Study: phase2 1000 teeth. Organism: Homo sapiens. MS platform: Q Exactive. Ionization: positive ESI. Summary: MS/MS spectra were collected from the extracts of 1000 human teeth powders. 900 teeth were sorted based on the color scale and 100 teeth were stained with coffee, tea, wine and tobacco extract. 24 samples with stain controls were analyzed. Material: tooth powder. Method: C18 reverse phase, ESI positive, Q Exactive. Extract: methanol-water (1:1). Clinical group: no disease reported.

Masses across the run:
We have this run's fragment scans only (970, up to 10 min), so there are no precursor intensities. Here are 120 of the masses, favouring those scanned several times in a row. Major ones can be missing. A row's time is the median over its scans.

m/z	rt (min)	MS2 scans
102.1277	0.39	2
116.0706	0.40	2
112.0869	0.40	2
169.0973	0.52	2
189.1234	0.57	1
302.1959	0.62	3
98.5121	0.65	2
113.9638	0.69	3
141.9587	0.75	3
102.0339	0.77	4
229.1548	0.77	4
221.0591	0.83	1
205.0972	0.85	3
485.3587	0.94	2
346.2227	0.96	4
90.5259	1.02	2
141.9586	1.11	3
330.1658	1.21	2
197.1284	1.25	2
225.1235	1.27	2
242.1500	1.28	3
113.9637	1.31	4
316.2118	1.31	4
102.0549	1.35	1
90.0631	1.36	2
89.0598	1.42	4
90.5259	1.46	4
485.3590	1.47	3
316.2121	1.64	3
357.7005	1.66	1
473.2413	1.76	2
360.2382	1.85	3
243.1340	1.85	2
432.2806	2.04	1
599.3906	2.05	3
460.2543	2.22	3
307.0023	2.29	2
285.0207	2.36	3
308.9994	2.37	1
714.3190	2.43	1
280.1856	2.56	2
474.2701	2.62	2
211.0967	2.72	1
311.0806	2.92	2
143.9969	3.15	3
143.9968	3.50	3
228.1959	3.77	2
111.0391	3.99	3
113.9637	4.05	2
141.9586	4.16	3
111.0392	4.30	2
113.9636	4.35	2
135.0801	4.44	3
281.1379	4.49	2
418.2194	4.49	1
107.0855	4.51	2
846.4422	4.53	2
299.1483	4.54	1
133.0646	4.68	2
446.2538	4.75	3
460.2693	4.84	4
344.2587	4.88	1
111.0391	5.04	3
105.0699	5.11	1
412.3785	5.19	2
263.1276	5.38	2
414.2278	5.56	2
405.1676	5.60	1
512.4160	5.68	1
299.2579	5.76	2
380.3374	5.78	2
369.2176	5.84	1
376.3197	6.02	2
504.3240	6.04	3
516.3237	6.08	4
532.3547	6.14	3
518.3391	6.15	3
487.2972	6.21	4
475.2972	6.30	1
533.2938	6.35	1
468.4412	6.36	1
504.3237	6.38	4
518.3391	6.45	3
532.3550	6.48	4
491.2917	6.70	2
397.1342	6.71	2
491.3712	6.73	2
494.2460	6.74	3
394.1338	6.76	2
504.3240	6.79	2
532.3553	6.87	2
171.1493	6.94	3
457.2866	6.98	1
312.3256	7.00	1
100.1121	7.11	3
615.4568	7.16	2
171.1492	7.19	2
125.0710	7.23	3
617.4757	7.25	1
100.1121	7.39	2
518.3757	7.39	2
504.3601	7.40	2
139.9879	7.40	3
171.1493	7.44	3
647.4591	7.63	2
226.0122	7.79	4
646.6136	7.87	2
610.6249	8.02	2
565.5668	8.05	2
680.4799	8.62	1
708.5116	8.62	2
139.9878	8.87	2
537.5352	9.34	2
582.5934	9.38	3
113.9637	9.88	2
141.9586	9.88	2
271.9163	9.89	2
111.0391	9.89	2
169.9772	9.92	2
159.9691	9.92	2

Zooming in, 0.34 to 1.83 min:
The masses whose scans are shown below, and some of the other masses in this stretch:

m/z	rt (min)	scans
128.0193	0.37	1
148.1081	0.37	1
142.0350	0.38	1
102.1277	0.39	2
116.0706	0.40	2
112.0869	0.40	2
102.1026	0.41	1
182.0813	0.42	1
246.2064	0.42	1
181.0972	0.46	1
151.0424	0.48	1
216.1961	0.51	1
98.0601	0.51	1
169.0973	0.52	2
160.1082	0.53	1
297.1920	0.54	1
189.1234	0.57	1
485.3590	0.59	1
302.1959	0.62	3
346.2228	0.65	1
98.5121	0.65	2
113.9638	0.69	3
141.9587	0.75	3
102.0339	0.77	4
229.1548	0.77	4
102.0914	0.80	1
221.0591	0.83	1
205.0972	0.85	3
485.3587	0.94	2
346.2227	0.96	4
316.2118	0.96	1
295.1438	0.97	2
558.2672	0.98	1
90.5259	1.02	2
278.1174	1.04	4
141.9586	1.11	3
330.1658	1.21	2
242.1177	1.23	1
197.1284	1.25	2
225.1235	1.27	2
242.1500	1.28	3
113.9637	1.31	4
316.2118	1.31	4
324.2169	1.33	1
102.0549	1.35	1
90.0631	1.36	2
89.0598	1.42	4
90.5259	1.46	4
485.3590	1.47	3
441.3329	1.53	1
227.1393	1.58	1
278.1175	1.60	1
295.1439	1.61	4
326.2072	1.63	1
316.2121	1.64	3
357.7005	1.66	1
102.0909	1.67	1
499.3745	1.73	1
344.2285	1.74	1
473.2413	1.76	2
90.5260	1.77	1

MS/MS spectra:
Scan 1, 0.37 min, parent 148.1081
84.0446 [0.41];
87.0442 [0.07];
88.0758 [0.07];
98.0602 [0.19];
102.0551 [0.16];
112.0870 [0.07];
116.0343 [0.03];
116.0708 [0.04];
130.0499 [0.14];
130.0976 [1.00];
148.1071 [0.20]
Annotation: Peaks explained: 130.0976 C5H12N3O+, 102.0551 C4H8NO2+, 88.0758 C4H10NO+, 84.0446 C4H6NO+. Ion formula C5H14N3O2+; adduct and structure open.

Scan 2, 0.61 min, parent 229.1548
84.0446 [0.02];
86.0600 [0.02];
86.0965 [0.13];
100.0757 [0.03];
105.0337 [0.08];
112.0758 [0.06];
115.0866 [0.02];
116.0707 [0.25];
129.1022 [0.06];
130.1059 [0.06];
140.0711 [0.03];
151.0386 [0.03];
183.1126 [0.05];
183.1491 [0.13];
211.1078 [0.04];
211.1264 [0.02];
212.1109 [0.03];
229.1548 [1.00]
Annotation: Ion C11H21N2O3+, likely [M+H]+ of C11H20N2O3; structure open. Class: Carboxylic acids and derivatives.
Structure candidates for C11H20N2O3 [M+H]+, most likely first: Leucylproline, CC(C)CC(N)C(=O)N1CCCC1C(=O)O 5% | Pro-ile, CCC(C)C(NC(=O)C1CCCN1)C(=O)O 4% | H-Ile-Pro-OH, CCC(C)C(N)C(=O)N1CCCC1C(=O)O 4% | something else 87%

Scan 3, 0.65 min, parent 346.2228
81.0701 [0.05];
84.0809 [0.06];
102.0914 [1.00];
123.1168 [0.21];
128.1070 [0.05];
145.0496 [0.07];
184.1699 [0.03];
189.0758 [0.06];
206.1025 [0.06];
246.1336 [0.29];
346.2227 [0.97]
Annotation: Fragments: 246.1336 C11H20NO5+, 206.1025 C8H16NO5+, 189.0758 C8H13O5+, 145.0496 C6H9O4+, 123.1168 C9H15+, 102.0914 C5H12NO+. Ion C17H32NO6+, likely [M+H]+ of C17H31NO6; structure open.
Structure candidates for C17H31NO6 [M+H]+, most likely first: CC1(C)CC(O)CC(C)(C)N1CCOC(=O)CCC(=O)OCCO (in silico) 16% | COC(=O)CC(OCCN1C(C)(C)CC(O)CC1(C)C)C(=O)OC 3% | something else 81%

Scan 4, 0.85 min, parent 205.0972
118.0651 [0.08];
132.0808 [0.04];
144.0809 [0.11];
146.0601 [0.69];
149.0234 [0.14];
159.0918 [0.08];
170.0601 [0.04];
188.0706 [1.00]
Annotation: The precursor loses H3N (ammonia) to 188.0706. [M+H]+ of Tryptophan (C11H12N2O2); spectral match. NC(Cc1c[nH]c2ccccc12)C(=O)O The isomer O=C(O)CNCc1c[nH]c2ccccc12 fits about as well. Belongs to Organoheterocyclic compounds / Indoles and derivatives.

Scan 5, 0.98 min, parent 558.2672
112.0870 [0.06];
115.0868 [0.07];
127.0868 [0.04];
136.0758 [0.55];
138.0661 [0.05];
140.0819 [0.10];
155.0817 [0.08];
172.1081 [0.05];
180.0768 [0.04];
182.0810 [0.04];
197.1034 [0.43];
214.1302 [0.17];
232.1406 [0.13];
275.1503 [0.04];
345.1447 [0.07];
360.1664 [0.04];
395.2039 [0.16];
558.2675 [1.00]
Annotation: Peaks explained: 214.1302 C8H16N5O2+, 197.1034 C8H13N4O2+, 136.0758 C8H10NO+. Ion C26H36N7O7+, likely [M+H]+ of C26H35N7O7; structure open. Class: Polypeptides.
Structure candidates for C26H35N7O7 [M+H]+, most likely first: N=C(N)NCCCC(NC(=O)CN)C(=O)NC(Cc1ccc(O)cc1)C(=O)NC(Cc1ccc(O)cc1)C(=O)O (in silico) 13% | something else 87%

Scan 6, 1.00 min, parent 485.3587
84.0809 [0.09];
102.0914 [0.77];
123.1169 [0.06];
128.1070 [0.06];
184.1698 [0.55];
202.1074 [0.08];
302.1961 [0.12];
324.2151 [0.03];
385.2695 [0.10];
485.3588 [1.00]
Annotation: Fragments: 385.2695 C20H37N2O5+, 302.1961 C15H28NO5+, 184.1698 C11H22NO+, 102.0914 C5H12NO+. Ion C26H49N2O6+, likely [M+H]+ of C26H48N2O6; structure open. Class: Piperidines.
Structure candidates for C26H48N2O6 [M+H]+, most likely first: CC1(C)CC(OC(=O)CCC(=O)OC2CC(C)(C)N(CCO)C(C)(C)C2)CC(C)(C)N1CCO 49% | CCON1C(C)(C)CC(OC(=O)CCC(=O)OC2CC(C)(C)N(OCC)C(C)(C)C2)CC1(C)C 5% | something else 46%

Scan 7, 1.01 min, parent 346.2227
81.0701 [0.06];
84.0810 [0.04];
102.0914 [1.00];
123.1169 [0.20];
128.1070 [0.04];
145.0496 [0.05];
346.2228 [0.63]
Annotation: Assigned product ions: 123.1169 C9H15+, 102.0914 C5H12NO+, 81.0701 C6H9+. Ion C17H32NO6+, likely [M+H]+ of C17H31NO6; structure open.
Structure candidates for C17H31NO6 [M+H]+, most likely first: CC1(C)CC(OC(=O)CCC(=O)OCCO)CC(C)(C)N1CCO (in silico) 16% | CC1(C)CC(OCCOC(=O)CCC(=O)O)CC(C)(C)N1CCO (in silico) 5% | something else 79%

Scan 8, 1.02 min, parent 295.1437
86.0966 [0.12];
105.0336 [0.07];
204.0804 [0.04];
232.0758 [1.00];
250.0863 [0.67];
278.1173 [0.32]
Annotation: Losses: H3N (ammonia) to 278.1173. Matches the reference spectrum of Ethyl 2-cyano-3,3-diphenylacrylate. Formula C18H15NO2, ion [M+NH4]+, structure CCOC(=O)C(C#N)=C(c1ccccc1)c1ccccc1.

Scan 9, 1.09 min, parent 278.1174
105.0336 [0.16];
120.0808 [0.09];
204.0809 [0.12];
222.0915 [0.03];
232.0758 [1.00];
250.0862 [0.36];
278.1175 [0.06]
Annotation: Fragments: 250.0862 C16H12NO2+, 232.0758 C16H10NO+. C18H15NO2, seen as [M+H]+. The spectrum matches Ethyl 2-cyano-3,3-diphenylacrylate, CCOC(=O)C(C#N)=C(c1ccccc1)c1ccccc1 (MSI level 2).

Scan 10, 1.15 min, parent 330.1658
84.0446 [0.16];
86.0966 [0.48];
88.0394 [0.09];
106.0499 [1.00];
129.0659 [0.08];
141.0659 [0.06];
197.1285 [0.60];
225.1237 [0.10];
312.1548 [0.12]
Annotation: Peaks explained: 312.1548 C14H22N3O5+, 225.1237 C11H17N2O3+, 197.1285 C10H17N2O2+, 106.0499 C3H8NO3+, 86.0966 C5H12N+, 84.0446 C4H6NO+. Ion formula C14H24N3O6+; adduct and structure open. Class: Carboxylic acids and derivatives.
Structure candidates, most likely first: Glu-Leu-Ser, CC(C)CC(NC(=O)C(N)CCC(=O)O)C(=O)NC(CO)C(=O)O as [M+H-H2O]+ 12% | CC(C)CC(NC(=O)C1CCC(=O)N1)C(=O)NC(CO)C(=O)O as [M+H]+ (in silico) 7% | Glu-Ile-Ser, CCC(C)C(NC(=O)C(N)CCC(=O)O)C(=O)NC(CO)C(=O)O as [M+H-H2O]+ 4% | something else 77%

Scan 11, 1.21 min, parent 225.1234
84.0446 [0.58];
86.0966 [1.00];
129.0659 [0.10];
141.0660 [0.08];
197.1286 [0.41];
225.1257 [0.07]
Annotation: Assigned ions: 197.1286 C10H17N2O2+, 141.0660 C6H9N2O2+, 129.0659 C5H9N2O2+, 86.0966 C5H12N+, 84.0446 C4H6NO+. Ion formula C11H17N2O3+; adduct and structure open. Class: Carboxylic acids and derivatives.

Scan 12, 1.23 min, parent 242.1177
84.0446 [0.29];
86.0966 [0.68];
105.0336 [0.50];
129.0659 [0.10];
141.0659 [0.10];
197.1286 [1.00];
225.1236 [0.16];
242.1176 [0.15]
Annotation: Assigned product ions: 105.0336 C7H5O+, 84.0446 C4H6NO+. Tentative composition C15H16NO2+.

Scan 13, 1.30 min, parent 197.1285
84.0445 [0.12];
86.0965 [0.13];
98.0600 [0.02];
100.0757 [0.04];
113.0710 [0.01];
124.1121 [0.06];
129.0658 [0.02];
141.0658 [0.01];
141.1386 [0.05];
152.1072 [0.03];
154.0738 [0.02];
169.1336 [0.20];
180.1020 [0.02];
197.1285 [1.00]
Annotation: Assigned product ions: 169.1336 C9H17N2O+, 141.1386 C8H17N2+, 124.1121 C8H14N+, 100.0757 C5H10NO+, 86.0965 C5H12N+, 84.0445 C4H6NO+. Ion formula C10H17N2O2+; adduct and structure open.

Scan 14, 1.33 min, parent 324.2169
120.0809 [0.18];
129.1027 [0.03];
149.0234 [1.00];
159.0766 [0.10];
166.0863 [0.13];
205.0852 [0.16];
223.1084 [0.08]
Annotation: Fragments: 166.0863 C9H12NO2+, 149.0234 C8H5O3+, 120.0809 C8H10N+. Ion formula C18H30NO4+; adduct and structure open.

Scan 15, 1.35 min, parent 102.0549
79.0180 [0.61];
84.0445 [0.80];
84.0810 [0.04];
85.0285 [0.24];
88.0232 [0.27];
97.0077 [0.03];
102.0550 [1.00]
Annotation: Assigned ions: 85.0285 C4H5O2+, 84.0445 C4H6NO+. Ion C4H8NO2+, likely [M+H]+ of C4H7NO2; structure open.
Structure candidates, most likely first: .gamma.-Amino-.beta.-hydroxybutyric acid, NCC(O)CC(=O)O as [M+H-H2O]+ 19% | 4-aminobut-2-enoic acid, NCC=CC(=O)O as [M+H]+ 4% | 3-iminobutanoic acid, CC(=N)CC(=O)O as [M+H]+ 3% | something else 74%

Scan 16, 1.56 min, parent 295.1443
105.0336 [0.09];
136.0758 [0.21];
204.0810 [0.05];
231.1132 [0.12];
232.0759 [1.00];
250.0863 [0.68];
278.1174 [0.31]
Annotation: Losses: H3N (ammonia) to 278.1174. Tentative: Ethyl 2-cyano-3,3-diphenylacrylate (C18H15NO2, [M+NH4]+), CCOC(=O)C(C#N)=C(c1ccccc1)c1ccccc1, or a close isomer.

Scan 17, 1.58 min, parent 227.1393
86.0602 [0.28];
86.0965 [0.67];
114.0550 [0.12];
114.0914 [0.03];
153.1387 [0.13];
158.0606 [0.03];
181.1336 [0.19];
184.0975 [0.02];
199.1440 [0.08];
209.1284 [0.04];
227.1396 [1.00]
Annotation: Fragment formulas: 181.1336 C10H17N2O+, 153.1387 C9H17N2+, 86.0965 C5H12N+, 86.0602 C4H8NO+. Ion C11H19N2O3+, likely [M+H]+ of C11H18N2O3; structure open. Class: Carboxylic acids and derivatives.
Structure candidates for C11H18N2O3 [M+H]+, most likely first: CC(C)CC1NC(=O)C2C(O)CCN2C1=O 27% | cyclo(L-Leu-L-4-Hyp), CC(C)CC1NC(=O)C2CC(O)CN2C1=O 12% | cyclo(2-Hydroxy-Pro-Leu), CC(C)CC1NC(=O)C2(O)CCCN2C1=O 9% | CCC(C)C1NC(=O)C2C(O)CCN2C1=O 6% | CC(C)CC1N=C(O)C2CCC(O)N2C1=O 6% | something else 40%

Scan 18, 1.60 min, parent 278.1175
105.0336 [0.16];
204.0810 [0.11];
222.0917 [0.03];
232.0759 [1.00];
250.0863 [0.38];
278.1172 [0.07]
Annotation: Losses: C2H4 (ethylene) to 250.0863, C2H6O (ethanol) to 232.0759. Putatively Ethyl 2-cyano-3,3-diphenylacrylate (C18H15NO2, [M+H]+): CCOC(=O)C(C#N)=C(c1ccccc1)c1ccccc1

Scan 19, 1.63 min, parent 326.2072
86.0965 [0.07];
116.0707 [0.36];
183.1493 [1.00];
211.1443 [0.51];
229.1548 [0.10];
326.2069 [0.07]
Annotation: Assigned ions: 229.1548 C11H21N2O3+, 211.1443 C11H19N2O2+, 183.1493 C10H19N2O+, 116.0707 C5H10NO2+. Ion C16H28N3O4+, likely [M+H]+ of C16H27N3O4; structure open.
Structure candidates for C16H27N3O4 [M+H]+, most likely first: Pro-Ile-Pro, CCC(C)C(NC(=O)C1CCCN1)C(=O)N1CCCC1C(=O)O 47% | Pro-Leu-Pro, CC(C)CC(NC(=O)C1CCCN1)C(=O)N1CCCC1C(=O)O 14% | something else 39%

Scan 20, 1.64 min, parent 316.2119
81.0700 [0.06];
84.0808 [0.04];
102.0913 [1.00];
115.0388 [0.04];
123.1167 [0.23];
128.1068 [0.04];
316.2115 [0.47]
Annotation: Fragment formulas: 123.1167 C9H15+, 102.0913 C5H12NO+, 84.0808 C5H10N+, 81.0700 C6H9+. Ion C16H30NO5+, likely [M+H]+ of C16H29NO5; structure open. Class: Fatty Acyls.
Structure candidates for C16H29NO5 [M+H]+, most likely first: COC(=O)CCC(=O)OCCN1C(C)(C)CC(O)CC1(C)C 11% | CC1(C)CC(OC(=O)CCCC(=O)O)CC(C)(C)N1CCO (in silico) 3% | COC(=O)CCC(=O)OC1CC(C)(C)N(CCO)C(C)(C)C1 (in silico) 3% | something else 83%

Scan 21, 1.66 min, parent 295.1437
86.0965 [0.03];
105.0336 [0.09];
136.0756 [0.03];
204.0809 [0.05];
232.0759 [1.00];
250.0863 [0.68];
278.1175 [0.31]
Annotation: Losses: H3N (ammonia) to 278.1175. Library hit: Ethyl 2-cyano-3,3-diphenylacrylate; C18H15NO2; [M+NH4]+; CCOC(=O)C(C#N)=C(c1ccccc1)c1ccccc1.

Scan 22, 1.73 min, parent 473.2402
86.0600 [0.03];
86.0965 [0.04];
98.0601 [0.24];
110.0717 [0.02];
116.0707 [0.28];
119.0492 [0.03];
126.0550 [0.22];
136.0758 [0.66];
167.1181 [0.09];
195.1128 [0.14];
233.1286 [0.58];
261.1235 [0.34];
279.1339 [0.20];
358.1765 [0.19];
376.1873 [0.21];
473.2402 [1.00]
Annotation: Assigned ions: 261.1235 C14H17N2O3+, 233.1286 C13H17N2O2+, 136.0758 C8H10NO+, 126.0550 C6H8NO2+, 116.0707 C5H10NO2+, 98.0601 C5H8NO+. Ion C24H33N4O6+, likely [M+H]+ of C24H32N4O6; structure open. Class: Polypeptides.
Structure candidates for C24H32N4O6 [M+H]+, most likely first: O=C(O)C1CCCN1C(=O)C(Cc1ccc(O)cc1)NC(=O)C1CCCN1C(=O)C1CCCN1 (in silico) 23% | something else 77%

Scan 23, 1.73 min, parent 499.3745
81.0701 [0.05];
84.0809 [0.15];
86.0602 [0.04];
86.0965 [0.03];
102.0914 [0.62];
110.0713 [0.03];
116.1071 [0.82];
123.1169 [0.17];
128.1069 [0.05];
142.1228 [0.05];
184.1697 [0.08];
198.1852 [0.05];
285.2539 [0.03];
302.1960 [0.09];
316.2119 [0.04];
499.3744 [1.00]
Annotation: Ion C27H51N2O6+, likely [M+H]+ of C27H50N2O6; structure open.

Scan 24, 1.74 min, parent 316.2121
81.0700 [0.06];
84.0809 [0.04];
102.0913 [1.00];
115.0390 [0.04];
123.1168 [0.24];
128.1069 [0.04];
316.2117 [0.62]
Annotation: Peaks explained: 123.1168 C9H15+, 115.0390 C5H7O3+, 102.0913 C5H12NO+, 84.0809 C5H10N+, 81.0700 C6H9+. Ion C16H30NO5+, likely [M+H]+ of C16H29NO5; structure open. Class: Fatty Acyls.
Structure candidates for C16H29NO5 [M+H]+, most likely first: COC(=O)CCC(=O)OCCN1C(C)(C)CC(O)CC1(C)C 11% | CC1(C)CC(OC(=O)CCCC(=O)O)CC(C)(C)N1CCO (in silico) 3% | COC(=O)CCC(=O)OC1CC(C)(C)N(CCO)C(C)(C)C1 (in silico) 3% | something else 83%

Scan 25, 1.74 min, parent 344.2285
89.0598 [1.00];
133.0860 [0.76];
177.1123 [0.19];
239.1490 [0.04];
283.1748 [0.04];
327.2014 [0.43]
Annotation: C14H30O8, seen as [M+NH4]+; assigned to heptaethylene glycol, OCCOCCOCCOCCOCCOCCOCCO. Class: Organooxygen compounds.
Structure candidates for C14H30O8 [M+NH4]+, most likely first: heptaethylene glycol, OCCOCCOCCOCCOCCOCCOCCO 96% | something else 4%

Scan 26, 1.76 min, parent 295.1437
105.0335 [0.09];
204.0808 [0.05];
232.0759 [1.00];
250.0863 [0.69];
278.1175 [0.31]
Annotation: Ethyl 2-cyano-3,3-diphenylacrylate, C18H15NO2, [M+NH4]+, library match (level 2). SMILES CCOC(=O)C(C#N)=C(c1ccccc1)c1ccccc1

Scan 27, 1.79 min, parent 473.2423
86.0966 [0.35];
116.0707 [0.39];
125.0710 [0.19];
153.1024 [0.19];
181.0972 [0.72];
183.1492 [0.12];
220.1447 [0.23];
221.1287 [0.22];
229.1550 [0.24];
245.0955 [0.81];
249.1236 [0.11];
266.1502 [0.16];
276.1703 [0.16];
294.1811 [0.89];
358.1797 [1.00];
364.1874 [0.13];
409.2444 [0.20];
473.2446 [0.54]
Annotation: Fragment formulas: 358.1797 C16H28N3O4S+, 294.1811 C15H24N3O3+. Ion C21H37N4O6S+, likely [M+H]+ of C21H36N4O6S; structure open. Class: Polypeptides.
Structure candidates for C21H36N4O6S [M+H]+, most likely first: CC(C)CC(NC(=O)C1CCCN1C(=O)C(N)CCS(C)=O)C(=O)N1CCCC1C(=O)O (in silico) 15% | CCC(C)C(NC(=O)C1CCCN1C(=O)C(N)CCS(C)=O)C(=O)N1CCCC1C(=O)O (in silico) 5% | something else 80%

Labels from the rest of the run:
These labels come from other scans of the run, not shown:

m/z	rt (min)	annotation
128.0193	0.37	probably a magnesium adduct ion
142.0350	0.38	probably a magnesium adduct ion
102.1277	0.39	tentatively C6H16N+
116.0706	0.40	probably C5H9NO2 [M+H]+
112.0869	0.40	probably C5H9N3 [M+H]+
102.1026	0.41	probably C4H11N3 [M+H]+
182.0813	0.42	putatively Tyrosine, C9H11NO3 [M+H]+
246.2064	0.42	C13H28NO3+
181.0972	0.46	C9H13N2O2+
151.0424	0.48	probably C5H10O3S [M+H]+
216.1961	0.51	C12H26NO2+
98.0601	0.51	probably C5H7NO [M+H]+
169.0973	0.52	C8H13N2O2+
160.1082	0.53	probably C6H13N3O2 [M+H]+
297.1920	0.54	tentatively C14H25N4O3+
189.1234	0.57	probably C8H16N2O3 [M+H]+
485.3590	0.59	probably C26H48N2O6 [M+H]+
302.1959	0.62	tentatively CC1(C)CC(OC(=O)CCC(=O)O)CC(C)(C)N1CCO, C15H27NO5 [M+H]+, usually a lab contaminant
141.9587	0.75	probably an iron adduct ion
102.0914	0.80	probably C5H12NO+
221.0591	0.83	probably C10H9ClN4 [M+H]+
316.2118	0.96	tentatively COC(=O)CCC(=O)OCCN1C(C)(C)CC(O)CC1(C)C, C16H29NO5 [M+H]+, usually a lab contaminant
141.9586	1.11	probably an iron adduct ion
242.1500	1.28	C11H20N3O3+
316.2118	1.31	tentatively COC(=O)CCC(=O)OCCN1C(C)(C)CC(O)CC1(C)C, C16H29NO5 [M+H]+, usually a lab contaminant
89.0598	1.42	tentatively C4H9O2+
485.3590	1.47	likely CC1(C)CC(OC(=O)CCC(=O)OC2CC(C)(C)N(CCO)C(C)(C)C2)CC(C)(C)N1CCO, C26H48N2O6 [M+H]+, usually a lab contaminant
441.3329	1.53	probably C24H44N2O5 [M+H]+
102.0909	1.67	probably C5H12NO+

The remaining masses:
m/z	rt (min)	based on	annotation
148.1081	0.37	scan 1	C5H14N3O2+
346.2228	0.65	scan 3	probably C17H31NO6 [M+H]+
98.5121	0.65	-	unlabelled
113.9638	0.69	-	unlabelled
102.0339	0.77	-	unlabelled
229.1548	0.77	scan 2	probably C11H20N2O3 [M+H]+
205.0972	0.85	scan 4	putatively Tryptophan or an isomer, C11H12N2O2 [M+H]+
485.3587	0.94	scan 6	probably C26H48N2O6 [M+H]+
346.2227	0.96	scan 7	probably C17H31NO6 [M+H]+
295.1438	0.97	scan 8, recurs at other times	putatively Ethyl 2-cyano-3,3-diphenylacrylate, C18H15NO2 [M+NH4]+ (perhaps background, or a peak's tail)
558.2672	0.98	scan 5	probably C26H35N7O7 [M+H]+
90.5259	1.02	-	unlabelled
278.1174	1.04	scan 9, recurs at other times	putatively Ethyl 2-cyano-3,3-diphenylacrylate, C18H15NO2 [M+H]+ (perhaps background, or a peak's tail)
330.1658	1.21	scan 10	C14H24N3O6+
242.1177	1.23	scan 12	tentatively C15H16NO2+
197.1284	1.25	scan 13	C10H17N2O2+
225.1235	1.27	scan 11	C11H17N2O3+
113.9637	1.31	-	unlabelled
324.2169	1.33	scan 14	C18H30NO4+
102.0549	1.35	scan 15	probably C4H7NO2 [M+H]+
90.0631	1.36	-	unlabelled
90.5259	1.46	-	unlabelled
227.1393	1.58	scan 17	probably C11H18N2O3 [M+H]+
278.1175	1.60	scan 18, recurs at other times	putatively Ethyl 2-cyano-3,3-diphenylacrylate, C18H15NO2 [M+H]+ (perhaps background, or a peak's tail)
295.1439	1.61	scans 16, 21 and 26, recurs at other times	putatively Ethyl 2-cyano-3,3-diphenylacrylate, C18H15NO2 [M+NH4]+ (perhaps background, or a peak's tail)
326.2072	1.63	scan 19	probably C16H27N3O4 [M+H]+
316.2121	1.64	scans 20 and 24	probably C16H29NO5 [M+H]+
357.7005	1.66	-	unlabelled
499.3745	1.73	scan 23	probably C27H50N2O6 [M+H]+
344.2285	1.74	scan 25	heptaethylene glycol, C14H30O8 [M+NH4]+, usually a lab contaminant
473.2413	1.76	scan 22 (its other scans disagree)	probably C24H32N4O6 [M+H]+
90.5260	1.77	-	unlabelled